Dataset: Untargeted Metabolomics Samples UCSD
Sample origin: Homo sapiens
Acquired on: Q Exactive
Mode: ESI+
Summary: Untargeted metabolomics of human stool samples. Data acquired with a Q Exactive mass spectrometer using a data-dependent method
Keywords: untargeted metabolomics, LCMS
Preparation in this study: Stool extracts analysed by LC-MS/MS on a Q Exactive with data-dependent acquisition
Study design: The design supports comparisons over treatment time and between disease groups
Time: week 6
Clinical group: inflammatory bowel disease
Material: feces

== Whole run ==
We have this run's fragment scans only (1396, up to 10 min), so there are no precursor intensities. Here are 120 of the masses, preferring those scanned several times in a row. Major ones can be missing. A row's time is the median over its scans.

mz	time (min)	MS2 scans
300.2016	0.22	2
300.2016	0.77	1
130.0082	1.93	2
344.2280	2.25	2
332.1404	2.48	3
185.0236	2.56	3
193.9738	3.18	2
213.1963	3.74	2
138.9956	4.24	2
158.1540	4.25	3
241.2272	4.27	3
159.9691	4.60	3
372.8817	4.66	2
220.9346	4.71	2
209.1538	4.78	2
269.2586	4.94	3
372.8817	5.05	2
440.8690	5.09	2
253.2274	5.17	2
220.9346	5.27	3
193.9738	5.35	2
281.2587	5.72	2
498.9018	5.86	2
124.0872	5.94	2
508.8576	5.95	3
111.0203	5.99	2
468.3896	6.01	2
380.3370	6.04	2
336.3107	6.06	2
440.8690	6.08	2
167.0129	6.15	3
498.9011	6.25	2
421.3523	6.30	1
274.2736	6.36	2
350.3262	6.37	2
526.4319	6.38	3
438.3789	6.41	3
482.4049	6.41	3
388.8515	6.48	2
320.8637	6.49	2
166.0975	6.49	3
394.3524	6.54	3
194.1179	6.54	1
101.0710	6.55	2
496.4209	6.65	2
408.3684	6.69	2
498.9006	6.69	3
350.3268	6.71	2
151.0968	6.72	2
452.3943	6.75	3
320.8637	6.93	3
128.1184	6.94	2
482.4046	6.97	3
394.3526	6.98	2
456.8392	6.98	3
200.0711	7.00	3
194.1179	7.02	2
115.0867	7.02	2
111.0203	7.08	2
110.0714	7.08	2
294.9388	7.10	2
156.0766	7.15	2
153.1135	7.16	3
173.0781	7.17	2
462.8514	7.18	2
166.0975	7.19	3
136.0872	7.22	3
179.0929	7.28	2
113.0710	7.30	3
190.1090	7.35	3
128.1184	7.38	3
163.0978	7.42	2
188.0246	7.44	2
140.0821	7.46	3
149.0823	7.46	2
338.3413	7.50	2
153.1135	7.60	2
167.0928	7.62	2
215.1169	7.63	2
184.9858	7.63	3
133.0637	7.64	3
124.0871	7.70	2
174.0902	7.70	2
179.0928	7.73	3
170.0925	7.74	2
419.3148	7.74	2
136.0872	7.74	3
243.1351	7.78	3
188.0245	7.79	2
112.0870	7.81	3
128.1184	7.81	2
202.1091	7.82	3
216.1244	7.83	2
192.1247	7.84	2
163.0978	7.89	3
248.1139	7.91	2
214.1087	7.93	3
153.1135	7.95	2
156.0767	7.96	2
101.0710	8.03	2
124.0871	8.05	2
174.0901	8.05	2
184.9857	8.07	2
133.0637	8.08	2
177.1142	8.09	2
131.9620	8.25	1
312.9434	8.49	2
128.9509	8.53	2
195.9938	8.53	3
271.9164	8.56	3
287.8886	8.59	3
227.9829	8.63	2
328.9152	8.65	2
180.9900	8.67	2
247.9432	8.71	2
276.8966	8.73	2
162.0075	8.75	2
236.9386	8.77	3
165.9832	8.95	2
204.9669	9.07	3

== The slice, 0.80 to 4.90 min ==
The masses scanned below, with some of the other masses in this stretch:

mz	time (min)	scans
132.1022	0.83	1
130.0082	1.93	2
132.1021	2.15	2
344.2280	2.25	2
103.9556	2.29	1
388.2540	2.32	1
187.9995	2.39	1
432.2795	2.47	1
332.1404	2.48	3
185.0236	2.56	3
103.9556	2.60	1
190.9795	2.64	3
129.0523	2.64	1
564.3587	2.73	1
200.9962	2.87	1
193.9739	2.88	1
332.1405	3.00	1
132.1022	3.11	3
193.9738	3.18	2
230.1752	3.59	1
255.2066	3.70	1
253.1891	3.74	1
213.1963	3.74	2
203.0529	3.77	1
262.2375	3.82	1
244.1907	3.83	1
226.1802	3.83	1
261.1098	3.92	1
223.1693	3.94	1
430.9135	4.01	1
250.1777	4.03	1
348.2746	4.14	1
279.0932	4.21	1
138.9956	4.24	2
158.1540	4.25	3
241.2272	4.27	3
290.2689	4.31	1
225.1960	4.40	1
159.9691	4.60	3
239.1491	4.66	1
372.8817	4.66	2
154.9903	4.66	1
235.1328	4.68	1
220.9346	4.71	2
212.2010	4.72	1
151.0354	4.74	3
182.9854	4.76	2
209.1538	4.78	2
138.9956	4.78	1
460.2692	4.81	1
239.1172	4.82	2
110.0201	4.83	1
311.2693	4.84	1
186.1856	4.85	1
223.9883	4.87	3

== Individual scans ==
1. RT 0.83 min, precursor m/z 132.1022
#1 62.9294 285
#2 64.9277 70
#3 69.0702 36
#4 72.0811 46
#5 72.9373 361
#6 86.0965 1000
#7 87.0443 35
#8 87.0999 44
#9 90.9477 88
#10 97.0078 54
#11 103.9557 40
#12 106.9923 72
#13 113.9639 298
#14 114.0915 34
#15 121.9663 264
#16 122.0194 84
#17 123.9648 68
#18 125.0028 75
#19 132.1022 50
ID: Ion C6H14NO2+, likely [M+H]+ of C6H13NO2; structure open. Much of the strong signal is not assigned to this ion.

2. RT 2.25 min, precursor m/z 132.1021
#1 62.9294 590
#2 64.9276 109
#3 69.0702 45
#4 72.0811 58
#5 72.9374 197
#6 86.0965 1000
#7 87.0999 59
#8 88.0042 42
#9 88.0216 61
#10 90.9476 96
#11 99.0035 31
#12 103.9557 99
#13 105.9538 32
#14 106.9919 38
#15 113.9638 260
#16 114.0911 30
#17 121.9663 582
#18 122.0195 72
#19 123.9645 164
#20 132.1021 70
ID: Ion C6H14NO2+, likely [M+H]+ of C6H13NO2; structure open. Much of the strong signal is not assigned to this ion.

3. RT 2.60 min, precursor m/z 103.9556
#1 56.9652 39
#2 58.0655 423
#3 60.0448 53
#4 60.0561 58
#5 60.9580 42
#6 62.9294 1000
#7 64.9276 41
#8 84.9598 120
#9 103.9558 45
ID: No confident formula. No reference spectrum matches.

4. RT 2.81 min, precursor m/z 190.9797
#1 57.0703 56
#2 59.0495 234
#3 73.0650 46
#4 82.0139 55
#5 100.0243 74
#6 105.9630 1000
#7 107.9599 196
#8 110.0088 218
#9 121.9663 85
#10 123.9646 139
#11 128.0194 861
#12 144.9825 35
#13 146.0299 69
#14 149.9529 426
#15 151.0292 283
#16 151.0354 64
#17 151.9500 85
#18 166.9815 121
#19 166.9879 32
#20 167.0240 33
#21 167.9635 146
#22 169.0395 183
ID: No confident formula. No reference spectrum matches.

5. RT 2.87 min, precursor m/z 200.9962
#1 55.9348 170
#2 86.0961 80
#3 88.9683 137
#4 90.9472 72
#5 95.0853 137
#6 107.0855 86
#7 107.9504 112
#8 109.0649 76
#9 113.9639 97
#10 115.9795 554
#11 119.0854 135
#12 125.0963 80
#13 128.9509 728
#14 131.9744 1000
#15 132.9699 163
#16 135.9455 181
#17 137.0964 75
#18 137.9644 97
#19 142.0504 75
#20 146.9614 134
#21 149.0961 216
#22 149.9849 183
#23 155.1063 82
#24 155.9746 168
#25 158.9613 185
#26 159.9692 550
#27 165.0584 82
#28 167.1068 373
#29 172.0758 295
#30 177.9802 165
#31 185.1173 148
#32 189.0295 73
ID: Reads as inorganic or metal-containing ion. Estimated probability 0.80.

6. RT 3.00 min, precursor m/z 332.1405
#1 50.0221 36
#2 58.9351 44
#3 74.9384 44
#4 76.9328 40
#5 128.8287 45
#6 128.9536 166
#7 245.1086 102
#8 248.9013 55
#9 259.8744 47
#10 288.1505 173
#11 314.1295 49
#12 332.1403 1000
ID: Ion C17H19FN3O3+, likely [M+H]+ of C17H18FN3O3; structure open.

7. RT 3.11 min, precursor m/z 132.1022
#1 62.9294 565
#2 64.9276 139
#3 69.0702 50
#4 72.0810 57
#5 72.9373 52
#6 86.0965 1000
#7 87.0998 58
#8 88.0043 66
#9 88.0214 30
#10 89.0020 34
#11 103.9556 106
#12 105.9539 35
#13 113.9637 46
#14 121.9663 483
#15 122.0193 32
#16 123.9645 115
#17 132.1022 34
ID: Ion C6H14NO2+, likely [M+H]+ of C6H13NO2; structure open. Much of the strong signal is not assigned to this ion.

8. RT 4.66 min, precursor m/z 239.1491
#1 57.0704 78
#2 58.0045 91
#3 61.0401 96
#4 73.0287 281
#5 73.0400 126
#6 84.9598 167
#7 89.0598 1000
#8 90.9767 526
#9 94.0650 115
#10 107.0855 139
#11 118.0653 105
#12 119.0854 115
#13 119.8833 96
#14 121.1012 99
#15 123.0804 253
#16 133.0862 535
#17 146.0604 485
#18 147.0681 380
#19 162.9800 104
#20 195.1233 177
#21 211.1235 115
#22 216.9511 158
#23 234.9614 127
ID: Tentatively pentaethylene glycol, OCCOCCOCCOCCOCCO (C10H22O6, [M+H]+). Estimated probability 0.56.
Peak assignments:
m/z 195.1233 C8H19O5+ loss of C2H4O
m/z 133.0862 C6H13O3+
m/z 123.0804 C8H11O+
m/z 121.1012 C9H13+
m/z 119.0854 C9H11+
m/z 107.0855 C8H11+
m/z 89.0598 C4H9O2+
m/z 73.0287 C3H5O2+
m/z 57.0704 C4H9+
Possible structures for C10H22O6 [M+H]+ (probability):
pentaethylene glycol, OCCOCCOCCOCCOCCO 56%
something else 44%

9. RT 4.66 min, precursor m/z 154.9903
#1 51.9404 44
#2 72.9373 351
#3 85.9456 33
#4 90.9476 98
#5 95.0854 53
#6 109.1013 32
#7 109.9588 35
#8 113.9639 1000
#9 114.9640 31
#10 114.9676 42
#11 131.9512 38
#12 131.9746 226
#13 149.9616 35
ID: Reads as inorganic or metal-containing ion. Estimated probability 0.80.

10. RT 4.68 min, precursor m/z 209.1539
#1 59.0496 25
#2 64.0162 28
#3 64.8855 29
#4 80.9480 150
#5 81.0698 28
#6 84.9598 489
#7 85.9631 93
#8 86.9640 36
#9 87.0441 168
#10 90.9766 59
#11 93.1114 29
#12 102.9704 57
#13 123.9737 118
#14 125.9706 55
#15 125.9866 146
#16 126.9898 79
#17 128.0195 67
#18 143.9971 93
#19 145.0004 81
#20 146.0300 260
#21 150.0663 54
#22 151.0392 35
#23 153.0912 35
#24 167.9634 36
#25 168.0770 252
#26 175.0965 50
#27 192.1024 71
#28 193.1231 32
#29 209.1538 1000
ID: Tentative composition C13H21O2+. The call may need more than this one scan. Much of the strong signal is not assigned to this ion.

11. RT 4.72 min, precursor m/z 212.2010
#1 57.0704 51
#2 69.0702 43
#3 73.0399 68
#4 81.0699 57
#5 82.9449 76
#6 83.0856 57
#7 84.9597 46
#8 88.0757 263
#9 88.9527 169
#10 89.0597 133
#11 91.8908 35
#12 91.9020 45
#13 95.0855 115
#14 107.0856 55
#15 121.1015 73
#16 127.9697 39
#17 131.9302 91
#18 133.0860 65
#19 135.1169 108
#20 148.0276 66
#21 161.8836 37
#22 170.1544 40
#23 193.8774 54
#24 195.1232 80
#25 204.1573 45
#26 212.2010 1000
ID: The ion is C13H26NO+. A better scan would help confirm this.

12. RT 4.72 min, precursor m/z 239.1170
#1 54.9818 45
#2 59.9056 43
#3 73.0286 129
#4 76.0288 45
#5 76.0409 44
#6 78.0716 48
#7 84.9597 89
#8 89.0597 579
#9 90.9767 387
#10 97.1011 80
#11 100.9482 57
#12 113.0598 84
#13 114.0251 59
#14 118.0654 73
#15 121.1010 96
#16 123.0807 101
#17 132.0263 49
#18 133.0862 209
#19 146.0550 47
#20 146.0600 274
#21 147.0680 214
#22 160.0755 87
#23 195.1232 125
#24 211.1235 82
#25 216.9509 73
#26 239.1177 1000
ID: Tentative composition C15H15N2O+. The call may need more than this one scan.

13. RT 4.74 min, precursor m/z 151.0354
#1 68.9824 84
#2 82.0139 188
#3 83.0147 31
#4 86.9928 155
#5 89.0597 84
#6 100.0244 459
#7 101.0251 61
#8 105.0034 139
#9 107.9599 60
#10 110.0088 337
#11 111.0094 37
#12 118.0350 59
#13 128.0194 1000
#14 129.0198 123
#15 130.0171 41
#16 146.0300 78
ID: Likely magnesium adduct ion: MgC5H7N2O2+. Estimated probability 0.79.

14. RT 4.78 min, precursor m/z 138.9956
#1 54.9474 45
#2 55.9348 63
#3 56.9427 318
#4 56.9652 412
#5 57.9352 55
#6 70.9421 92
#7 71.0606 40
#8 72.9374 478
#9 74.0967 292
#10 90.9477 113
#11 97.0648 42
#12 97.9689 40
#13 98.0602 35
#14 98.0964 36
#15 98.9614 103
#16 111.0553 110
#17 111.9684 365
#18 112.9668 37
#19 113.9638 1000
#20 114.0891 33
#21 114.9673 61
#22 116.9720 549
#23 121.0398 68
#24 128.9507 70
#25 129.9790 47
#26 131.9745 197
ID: Reads as inorganic or metal-containing ion. Estimated probability 0.80.

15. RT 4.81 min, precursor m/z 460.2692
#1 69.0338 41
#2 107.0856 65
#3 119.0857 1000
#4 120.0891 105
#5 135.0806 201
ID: Formula candidates: C26H38NO6+, score 0.48. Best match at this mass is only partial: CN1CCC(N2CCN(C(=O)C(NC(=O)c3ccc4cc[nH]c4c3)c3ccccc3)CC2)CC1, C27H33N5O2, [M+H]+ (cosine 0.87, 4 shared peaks).

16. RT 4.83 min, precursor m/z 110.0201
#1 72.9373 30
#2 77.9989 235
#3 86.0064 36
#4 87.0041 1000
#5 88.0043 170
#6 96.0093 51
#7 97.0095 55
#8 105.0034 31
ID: Reads as inorganic or metal-containing ion. Estimated probability 0.91.

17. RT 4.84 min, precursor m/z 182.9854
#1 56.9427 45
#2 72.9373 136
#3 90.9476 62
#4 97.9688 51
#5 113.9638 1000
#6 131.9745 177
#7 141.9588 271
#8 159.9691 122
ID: Reads as inorganic or metal-containing ion. Estimated probability 0.80.

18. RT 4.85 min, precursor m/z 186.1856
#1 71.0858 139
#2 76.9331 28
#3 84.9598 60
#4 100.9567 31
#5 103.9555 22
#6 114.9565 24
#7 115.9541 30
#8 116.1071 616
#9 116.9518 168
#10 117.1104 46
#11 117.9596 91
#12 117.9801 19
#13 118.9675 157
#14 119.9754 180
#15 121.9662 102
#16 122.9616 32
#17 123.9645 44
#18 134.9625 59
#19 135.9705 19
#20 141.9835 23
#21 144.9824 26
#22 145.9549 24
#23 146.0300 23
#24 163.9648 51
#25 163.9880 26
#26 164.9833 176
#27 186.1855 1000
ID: Reads as inorganic or metal-containing ion. Estimated probability 0.80.

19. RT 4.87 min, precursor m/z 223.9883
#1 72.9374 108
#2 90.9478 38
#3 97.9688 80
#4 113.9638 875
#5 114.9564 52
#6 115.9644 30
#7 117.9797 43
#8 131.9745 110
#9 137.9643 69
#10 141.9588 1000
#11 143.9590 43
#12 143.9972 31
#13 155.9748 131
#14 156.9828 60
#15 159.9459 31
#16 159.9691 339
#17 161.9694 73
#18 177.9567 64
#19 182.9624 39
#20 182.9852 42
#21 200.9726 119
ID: Reads as inorganic or metal-containing ion. Estimated probability 0.80.

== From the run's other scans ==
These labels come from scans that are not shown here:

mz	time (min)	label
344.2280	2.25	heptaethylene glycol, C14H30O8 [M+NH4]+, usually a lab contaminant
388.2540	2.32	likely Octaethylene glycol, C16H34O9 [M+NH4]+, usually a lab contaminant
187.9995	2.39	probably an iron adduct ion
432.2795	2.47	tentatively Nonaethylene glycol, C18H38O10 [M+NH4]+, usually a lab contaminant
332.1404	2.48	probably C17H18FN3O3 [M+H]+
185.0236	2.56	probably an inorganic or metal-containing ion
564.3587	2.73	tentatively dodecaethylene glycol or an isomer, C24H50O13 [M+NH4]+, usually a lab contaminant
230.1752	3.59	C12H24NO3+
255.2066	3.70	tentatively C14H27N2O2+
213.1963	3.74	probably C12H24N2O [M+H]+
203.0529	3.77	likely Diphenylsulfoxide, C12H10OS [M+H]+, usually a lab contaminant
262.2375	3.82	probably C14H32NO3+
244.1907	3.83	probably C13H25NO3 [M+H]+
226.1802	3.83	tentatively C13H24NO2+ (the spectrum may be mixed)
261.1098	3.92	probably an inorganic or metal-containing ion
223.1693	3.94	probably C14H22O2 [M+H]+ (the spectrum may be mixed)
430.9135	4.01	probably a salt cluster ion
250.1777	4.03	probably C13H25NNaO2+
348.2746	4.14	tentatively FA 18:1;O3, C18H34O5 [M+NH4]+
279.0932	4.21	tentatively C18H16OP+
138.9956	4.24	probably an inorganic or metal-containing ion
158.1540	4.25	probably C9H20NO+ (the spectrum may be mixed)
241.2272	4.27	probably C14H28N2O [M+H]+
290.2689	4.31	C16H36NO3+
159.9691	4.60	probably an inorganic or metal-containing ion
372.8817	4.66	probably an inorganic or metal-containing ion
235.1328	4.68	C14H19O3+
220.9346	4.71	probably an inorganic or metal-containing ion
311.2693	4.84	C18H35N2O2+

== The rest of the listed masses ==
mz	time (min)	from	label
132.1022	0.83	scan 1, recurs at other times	probably C6H13NO2 [M+H]+ (the spectrum may be mixed) (perhaps background, or a peak's tail)
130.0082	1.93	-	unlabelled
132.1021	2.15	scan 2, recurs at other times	probably C6H13NO2 [M+H]+ (the spectrum may be mixed) (perhaps background, or a peak's tail)
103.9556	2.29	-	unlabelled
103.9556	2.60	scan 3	unlabelled
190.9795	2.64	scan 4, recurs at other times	unlabelled (perhaps background, or a peak's tail)
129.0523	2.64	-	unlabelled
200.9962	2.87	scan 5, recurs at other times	probably an inorganic or metal-containing ion (perhaps background, or a peak's tail)
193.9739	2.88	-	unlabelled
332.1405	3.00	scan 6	probably C17H18FN3O3 [M+H]+
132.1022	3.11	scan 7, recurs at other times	probably C6H13NO2 [M+H]+ (the spectrum may be mixed) (perhaps background, or a peak's tail)
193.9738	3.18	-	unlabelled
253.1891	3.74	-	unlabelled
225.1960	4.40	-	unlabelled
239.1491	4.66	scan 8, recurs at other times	tentatively pentaethylene glycol, C10H22O6 [M+H]+, usually a lab contaminant (perhaps background, or a peak's tail)
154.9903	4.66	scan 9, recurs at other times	probably an inorganic or metal-containing ion (perhaps background, or a peak's tail)
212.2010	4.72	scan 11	probably C13H26NO+
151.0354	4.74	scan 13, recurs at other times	probably a magnesium adduct ion (perhaps background, or a peak's tail)
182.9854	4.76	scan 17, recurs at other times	probably an inorganic or metal-containing ion (perhaps background, or a peak's tail)
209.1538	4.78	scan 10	tentatively C13H21O2+ (the spectrum may be mixed)
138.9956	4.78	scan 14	probably an inorganic or metal-containing ion
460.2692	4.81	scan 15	unlabelled
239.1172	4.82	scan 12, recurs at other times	tentatively C15H15N2O+ (perhaps background, or a peak's tail)
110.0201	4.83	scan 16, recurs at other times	probably an inorganic or metal-containing ion (perhaps background, or a peak's tail)
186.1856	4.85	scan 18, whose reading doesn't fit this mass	unlabelled
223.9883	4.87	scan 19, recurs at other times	probably an inorganic or metal-containing ion (perhaps background, or a peak's tail)